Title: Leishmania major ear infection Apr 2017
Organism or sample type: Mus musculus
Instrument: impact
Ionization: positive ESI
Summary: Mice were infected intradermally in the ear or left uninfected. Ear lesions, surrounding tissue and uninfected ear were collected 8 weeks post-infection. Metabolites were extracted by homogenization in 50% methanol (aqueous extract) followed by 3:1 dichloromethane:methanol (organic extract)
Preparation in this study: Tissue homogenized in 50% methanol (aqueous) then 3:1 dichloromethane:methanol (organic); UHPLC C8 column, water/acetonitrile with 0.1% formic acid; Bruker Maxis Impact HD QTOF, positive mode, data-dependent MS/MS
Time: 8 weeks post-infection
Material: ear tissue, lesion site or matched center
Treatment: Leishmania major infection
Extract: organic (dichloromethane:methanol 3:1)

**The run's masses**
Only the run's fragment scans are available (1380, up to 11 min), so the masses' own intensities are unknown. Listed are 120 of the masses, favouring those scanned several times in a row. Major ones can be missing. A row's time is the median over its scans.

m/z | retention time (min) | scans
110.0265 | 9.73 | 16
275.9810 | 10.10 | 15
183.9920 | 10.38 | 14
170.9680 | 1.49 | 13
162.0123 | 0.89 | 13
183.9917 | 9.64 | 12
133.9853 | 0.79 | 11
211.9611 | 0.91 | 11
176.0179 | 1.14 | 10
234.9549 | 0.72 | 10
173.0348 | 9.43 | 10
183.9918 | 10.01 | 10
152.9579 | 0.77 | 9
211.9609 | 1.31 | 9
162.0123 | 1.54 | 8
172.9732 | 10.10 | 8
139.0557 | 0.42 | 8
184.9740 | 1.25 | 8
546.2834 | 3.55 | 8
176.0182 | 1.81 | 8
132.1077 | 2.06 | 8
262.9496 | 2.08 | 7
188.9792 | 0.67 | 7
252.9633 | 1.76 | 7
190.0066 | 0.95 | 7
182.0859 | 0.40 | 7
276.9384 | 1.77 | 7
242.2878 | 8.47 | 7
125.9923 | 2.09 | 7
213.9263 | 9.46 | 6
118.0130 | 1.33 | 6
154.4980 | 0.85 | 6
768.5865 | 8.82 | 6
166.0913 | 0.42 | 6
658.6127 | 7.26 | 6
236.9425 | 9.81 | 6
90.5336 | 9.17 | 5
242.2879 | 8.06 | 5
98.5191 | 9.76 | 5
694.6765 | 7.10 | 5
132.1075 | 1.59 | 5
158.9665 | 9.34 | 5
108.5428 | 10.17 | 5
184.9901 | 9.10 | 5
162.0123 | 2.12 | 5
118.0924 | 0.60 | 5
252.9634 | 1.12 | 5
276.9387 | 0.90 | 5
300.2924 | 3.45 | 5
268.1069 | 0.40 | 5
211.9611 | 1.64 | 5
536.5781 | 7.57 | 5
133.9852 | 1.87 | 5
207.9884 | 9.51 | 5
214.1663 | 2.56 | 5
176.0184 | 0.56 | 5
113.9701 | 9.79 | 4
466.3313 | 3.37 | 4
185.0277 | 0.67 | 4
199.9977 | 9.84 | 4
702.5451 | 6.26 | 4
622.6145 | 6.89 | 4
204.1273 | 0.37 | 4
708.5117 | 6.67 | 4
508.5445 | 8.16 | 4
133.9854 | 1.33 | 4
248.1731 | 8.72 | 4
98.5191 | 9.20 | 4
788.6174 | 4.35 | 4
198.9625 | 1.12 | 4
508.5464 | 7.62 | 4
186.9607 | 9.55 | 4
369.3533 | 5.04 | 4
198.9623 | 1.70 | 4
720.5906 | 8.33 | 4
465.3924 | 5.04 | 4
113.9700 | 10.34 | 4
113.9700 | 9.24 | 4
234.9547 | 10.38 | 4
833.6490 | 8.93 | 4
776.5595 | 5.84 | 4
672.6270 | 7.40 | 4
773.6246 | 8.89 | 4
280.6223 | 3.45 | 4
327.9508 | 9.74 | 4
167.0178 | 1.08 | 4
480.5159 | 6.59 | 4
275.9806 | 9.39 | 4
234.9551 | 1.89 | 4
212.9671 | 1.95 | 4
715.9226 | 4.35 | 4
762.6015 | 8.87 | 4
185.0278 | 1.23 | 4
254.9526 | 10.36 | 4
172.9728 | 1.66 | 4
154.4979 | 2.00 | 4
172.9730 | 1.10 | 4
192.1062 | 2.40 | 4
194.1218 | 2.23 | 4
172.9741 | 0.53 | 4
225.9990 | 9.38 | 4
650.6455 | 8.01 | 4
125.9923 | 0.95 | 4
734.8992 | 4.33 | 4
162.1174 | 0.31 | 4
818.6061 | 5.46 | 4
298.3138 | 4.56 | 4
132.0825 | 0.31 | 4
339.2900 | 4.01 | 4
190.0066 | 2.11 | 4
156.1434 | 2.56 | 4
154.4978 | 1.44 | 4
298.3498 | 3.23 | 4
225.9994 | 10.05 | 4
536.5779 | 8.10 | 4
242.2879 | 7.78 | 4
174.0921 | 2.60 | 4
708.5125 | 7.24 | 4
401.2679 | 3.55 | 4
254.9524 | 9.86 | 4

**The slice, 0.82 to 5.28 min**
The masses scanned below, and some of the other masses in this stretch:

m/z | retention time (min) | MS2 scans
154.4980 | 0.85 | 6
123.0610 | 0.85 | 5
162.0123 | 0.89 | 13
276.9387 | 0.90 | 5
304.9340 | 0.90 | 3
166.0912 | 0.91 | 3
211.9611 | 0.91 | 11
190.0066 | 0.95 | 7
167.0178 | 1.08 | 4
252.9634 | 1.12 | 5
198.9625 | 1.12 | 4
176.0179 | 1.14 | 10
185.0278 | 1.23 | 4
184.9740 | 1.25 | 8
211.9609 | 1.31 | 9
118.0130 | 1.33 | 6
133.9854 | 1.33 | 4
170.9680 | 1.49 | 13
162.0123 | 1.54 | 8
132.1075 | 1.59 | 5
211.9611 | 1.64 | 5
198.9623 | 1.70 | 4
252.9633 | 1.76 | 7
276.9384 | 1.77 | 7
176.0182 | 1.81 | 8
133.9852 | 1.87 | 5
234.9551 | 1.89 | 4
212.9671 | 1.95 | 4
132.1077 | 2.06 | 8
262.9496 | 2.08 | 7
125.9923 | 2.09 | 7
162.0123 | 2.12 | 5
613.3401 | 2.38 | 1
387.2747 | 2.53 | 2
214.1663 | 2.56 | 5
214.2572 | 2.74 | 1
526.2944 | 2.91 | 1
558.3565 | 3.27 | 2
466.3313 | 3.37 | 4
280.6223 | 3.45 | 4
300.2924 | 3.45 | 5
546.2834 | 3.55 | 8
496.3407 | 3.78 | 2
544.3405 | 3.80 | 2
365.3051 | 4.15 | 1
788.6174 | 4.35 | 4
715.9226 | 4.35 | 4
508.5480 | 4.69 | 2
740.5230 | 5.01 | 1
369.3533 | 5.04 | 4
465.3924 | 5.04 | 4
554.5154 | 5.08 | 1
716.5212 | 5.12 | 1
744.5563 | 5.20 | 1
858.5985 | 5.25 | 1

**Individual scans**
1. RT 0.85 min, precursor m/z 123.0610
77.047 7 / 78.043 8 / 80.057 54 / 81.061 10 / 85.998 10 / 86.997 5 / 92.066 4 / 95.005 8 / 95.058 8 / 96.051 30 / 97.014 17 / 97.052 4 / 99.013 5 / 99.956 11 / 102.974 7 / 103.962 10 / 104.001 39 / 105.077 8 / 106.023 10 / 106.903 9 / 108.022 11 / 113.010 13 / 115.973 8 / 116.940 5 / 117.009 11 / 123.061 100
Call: Precursor loses HCN to 96.051, HNCO to 80.057.

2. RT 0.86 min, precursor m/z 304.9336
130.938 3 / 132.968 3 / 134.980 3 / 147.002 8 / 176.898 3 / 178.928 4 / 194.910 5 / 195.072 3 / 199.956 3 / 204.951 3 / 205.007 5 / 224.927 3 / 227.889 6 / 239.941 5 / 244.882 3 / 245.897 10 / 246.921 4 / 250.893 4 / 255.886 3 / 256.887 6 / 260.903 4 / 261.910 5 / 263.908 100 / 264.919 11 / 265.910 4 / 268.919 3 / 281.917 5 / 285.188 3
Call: Likely inorganic or metal-containing ion. A better scan would help confirm this. Estimated probability 0.78.

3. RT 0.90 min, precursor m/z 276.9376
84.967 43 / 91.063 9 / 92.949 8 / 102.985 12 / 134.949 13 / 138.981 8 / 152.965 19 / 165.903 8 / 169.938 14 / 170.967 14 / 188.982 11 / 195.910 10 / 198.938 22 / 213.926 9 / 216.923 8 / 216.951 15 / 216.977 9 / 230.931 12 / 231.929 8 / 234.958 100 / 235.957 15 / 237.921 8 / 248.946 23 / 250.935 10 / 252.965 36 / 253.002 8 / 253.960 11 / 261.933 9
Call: Likely inorganic or metal-containing ion. A better scan would help confirm this. Estimated probability 0.77.

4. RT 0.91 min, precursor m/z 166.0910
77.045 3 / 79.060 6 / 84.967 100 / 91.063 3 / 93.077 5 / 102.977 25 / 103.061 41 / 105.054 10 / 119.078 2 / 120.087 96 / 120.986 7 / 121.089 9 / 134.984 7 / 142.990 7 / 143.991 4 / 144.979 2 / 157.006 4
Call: Precursor loses CH2O2 to 120.087.

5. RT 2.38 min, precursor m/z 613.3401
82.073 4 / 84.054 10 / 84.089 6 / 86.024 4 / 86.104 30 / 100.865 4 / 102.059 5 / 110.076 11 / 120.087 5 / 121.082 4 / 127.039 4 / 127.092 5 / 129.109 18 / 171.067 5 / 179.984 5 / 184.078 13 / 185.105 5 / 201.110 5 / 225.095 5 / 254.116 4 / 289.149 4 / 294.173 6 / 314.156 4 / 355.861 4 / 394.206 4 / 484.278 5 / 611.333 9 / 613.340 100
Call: No confident match or formula.

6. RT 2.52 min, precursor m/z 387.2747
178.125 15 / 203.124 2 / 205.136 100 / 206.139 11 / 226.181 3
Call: The ion is C20H36N4NaO2+. Estimated probability 0.98.
Peaks: m/z 205.136 C12H17N2O+ (loss of C8H19N2NaO)

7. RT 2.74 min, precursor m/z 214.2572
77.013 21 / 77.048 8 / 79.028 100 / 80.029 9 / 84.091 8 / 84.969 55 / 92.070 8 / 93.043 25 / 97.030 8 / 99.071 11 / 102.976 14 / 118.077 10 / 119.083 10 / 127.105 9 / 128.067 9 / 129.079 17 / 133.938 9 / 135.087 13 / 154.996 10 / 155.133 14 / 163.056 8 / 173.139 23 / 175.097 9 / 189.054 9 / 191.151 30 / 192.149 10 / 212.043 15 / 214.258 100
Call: No confident match or formula.

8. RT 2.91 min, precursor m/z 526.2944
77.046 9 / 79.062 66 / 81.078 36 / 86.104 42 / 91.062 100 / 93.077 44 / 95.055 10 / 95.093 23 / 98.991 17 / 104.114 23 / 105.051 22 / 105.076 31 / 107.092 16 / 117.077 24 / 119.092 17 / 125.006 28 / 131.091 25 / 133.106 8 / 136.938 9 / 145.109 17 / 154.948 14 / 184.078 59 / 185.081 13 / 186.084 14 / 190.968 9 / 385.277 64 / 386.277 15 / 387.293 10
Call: Precursor ion composition C27H45NO7P+; no structure assigned.
Peaks: m/z 387.293 C25H39O3+ (loss of C2H6NO4P); m/z 385.277 C25H37O3+ (loss of C2H8NO4P); m/z 184.078 C12H10NO+

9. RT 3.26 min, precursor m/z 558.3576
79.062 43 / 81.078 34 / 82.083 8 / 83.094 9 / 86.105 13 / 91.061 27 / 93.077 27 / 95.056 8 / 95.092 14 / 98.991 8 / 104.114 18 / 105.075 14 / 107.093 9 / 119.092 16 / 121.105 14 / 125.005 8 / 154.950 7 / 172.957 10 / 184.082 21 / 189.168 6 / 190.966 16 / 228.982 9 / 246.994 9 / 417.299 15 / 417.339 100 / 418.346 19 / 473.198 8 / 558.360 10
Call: Level 3: LPE 24:4 | C29H52NO7P | [M+H]+. Double-bond position and branching are not determined.
Peaks: m/z 558.360 C29H53NO7P+ precursor; m/z 418.346 C23H49NO3P+ (loss of C6H4O4); m/z 417.339 C27H45O3+ (loss of C2H8NO4P); m/z 417.299 C26H41O4+

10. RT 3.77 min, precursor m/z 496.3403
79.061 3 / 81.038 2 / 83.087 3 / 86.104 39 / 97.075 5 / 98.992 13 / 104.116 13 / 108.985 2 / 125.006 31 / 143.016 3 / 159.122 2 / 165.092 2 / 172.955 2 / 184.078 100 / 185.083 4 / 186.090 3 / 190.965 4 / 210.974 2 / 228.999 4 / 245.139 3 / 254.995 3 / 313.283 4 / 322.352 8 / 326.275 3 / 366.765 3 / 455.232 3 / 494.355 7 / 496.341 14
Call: The ion is C24H51NO7P+. Estimated probability 0.97. Class: Glycerophospholipids.
Peaks: m/z 496.341 C24H51NO7P+ precursor; m/z 184.078 C12H10NO+

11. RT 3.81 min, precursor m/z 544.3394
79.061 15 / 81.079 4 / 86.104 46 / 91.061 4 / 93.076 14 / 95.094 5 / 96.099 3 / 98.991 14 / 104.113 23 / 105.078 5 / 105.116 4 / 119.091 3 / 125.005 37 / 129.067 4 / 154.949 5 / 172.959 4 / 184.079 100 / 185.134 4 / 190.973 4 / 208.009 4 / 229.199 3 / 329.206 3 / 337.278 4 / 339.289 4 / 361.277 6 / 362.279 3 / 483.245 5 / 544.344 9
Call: The ion is C28H51NO7P+. Some main peaks are unassigned, so the spectrum may be mixed.

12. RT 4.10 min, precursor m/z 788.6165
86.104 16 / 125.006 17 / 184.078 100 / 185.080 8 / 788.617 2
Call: Likely formula C44H86NO8P ([M+H]+, ion C44H87NO8P+). Estimated probability 0.95. Class: Glycerophospholipids.
Peaks: m/z 788.617 C44H87NO8P+ precursor; m/z 184.078 C12H10NO+

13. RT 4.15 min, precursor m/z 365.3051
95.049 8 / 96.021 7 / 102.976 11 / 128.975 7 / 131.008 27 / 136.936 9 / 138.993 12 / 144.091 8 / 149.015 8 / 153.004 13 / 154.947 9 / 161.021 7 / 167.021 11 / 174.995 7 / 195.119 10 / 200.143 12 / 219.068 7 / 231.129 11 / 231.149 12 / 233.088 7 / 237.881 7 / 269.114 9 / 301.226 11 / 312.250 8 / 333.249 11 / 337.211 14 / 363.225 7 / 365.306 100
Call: No confident match or formula.

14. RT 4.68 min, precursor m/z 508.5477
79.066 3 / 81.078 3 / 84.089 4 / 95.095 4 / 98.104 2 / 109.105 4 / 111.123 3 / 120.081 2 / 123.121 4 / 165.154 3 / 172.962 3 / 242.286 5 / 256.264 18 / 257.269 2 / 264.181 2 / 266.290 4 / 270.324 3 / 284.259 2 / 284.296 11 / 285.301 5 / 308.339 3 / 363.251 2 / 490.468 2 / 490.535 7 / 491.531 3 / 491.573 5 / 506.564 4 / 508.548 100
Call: Formula candidates: C34H70NO+ 0.38.

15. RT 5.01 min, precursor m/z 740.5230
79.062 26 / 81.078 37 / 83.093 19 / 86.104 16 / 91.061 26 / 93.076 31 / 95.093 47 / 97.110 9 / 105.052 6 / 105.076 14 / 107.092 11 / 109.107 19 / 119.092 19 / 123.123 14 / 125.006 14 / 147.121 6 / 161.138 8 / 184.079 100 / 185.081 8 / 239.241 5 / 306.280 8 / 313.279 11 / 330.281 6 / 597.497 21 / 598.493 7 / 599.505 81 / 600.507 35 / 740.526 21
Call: Tentative composition C41H75NO8P+. A better scan would help confirm this.

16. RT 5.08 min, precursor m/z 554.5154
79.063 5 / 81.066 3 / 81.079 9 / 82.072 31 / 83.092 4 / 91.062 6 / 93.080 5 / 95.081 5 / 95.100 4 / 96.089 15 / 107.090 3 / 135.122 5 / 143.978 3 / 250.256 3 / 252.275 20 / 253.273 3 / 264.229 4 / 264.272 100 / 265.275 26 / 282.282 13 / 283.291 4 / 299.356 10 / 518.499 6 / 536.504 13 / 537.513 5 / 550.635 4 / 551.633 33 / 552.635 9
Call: Likely formula C34H67NO4 ([M+H]+, ion C34H68NO4+).

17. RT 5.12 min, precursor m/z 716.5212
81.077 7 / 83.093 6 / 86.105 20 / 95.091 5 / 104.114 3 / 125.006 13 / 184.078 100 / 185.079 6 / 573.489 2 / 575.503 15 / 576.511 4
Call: The ion is C39H75NO8P+. Estimated probability 0.99. Class: Glycerophospholipids.
Peaks: m/z 576.511 C33H71NO4P+ (loss of C6H4O4); m/z 575.503 C37H67O4+ (loss of C2H8NO4P); m/z 184.078 C12H10NO+

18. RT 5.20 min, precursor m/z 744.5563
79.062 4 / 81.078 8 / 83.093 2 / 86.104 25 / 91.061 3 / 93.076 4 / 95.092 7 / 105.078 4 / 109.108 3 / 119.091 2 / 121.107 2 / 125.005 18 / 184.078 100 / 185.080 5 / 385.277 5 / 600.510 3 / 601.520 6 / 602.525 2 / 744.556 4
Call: Likely formula C41H78NO8P ([M+H]+, ion C41H79NO8P+). Estimated probability 0.98. Class: Glycerophospholipids.
Peaks: m/z 744.556 C41H79NO8P+ precursor; m/z 601.520 C39H69O4+; m/z 385.277 C25H37O3+; m/z 184.078 C12H10NO+

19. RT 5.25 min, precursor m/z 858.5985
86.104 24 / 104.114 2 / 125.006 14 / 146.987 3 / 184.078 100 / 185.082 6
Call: Likely formula C50H84NO8P ([M+H]+, ion C50H85NO8P+). Estimated probability 0.95.
Peaks: m/z 184.078 C12H10NO+

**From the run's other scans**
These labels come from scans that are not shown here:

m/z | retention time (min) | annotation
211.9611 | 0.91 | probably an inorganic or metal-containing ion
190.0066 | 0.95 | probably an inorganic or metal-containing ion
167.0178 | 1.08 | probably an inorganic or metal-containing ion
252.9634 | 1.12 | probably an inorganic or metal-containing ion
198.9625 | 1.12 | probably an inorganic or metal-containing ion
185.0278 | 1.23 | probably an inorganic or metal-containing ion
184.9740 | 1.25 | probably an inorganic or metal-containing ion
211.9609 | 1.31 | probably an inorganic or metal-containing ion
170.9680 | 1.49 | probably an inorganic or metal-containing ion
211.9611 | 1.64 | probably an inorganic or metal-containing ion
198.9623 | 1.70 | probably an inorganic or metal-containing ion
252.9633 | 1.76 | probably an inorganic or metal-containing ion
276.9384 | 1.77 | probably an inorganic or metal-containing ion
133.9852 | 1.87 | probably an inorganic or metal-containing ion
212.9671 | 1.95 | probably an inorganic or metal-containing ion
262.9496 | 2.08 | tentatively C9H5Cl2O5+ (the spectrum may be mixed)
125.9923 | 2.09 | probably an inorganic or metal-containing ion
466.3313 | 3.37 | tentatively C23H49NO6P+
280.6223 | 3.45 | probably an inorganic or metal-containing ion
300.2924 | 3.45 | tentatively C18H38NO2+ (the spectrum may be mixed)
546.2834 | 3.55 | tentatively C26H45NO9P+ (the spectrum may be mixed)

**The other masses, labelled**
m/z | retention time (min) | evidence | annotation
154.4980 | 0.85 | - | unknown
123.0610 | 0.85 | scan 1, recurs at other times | unknown (perhaps background, or a peak's tail)
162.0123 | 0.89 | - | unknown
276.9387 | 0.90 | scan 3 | probably an inorganic or metal-containing ion
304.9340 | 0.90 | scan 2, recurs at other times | probably an inorganic or metal-containing ion (perhaps background, or a peak's tail)
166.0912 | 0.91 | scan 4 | unknown
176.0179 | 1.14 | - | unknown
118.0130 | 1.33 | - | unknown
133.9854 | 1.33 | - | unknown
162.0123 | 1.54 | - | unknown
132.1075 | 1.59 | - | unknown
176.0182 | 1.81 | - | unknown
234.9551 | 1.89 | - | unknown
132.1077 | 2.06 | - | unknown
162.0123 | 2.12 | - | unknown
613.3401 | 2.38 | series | probably an ethoxylated polymer, one of a series 44.026 Da apart in neutral mass
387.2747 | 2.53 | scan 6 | C20H36N4NaO2+
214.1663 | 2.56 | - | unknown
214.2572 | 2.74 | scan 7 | unknown
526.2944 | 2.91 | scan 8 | C27H45NO7P+
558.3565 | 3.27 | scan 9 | LPE 24:4, C29H52NO7P [M+H]+
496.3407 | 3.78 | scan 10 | C24H51NO7P+
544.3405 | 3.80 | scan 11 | probably C28H51NO7P+ (the spectrum may be mixed)
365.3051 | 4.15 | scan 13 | unknown
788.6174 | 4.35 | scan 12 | probably C44H86NO8P [M+H]+
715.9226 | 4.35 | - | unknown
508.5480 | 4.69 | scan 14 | unknown
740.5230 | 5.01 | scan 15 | tentatively C41H75NO8P+
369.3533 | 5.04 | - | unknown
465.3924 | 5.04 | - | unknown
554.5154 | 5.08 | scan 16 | probably C34H67NO4 [M+H]+
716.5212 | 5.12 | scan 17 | C39H75NO8P+
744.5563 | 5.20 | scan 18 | probably C41H78NO8P [M+H]+
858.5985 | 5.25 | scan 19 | probably C50H84NO8P [M+H]+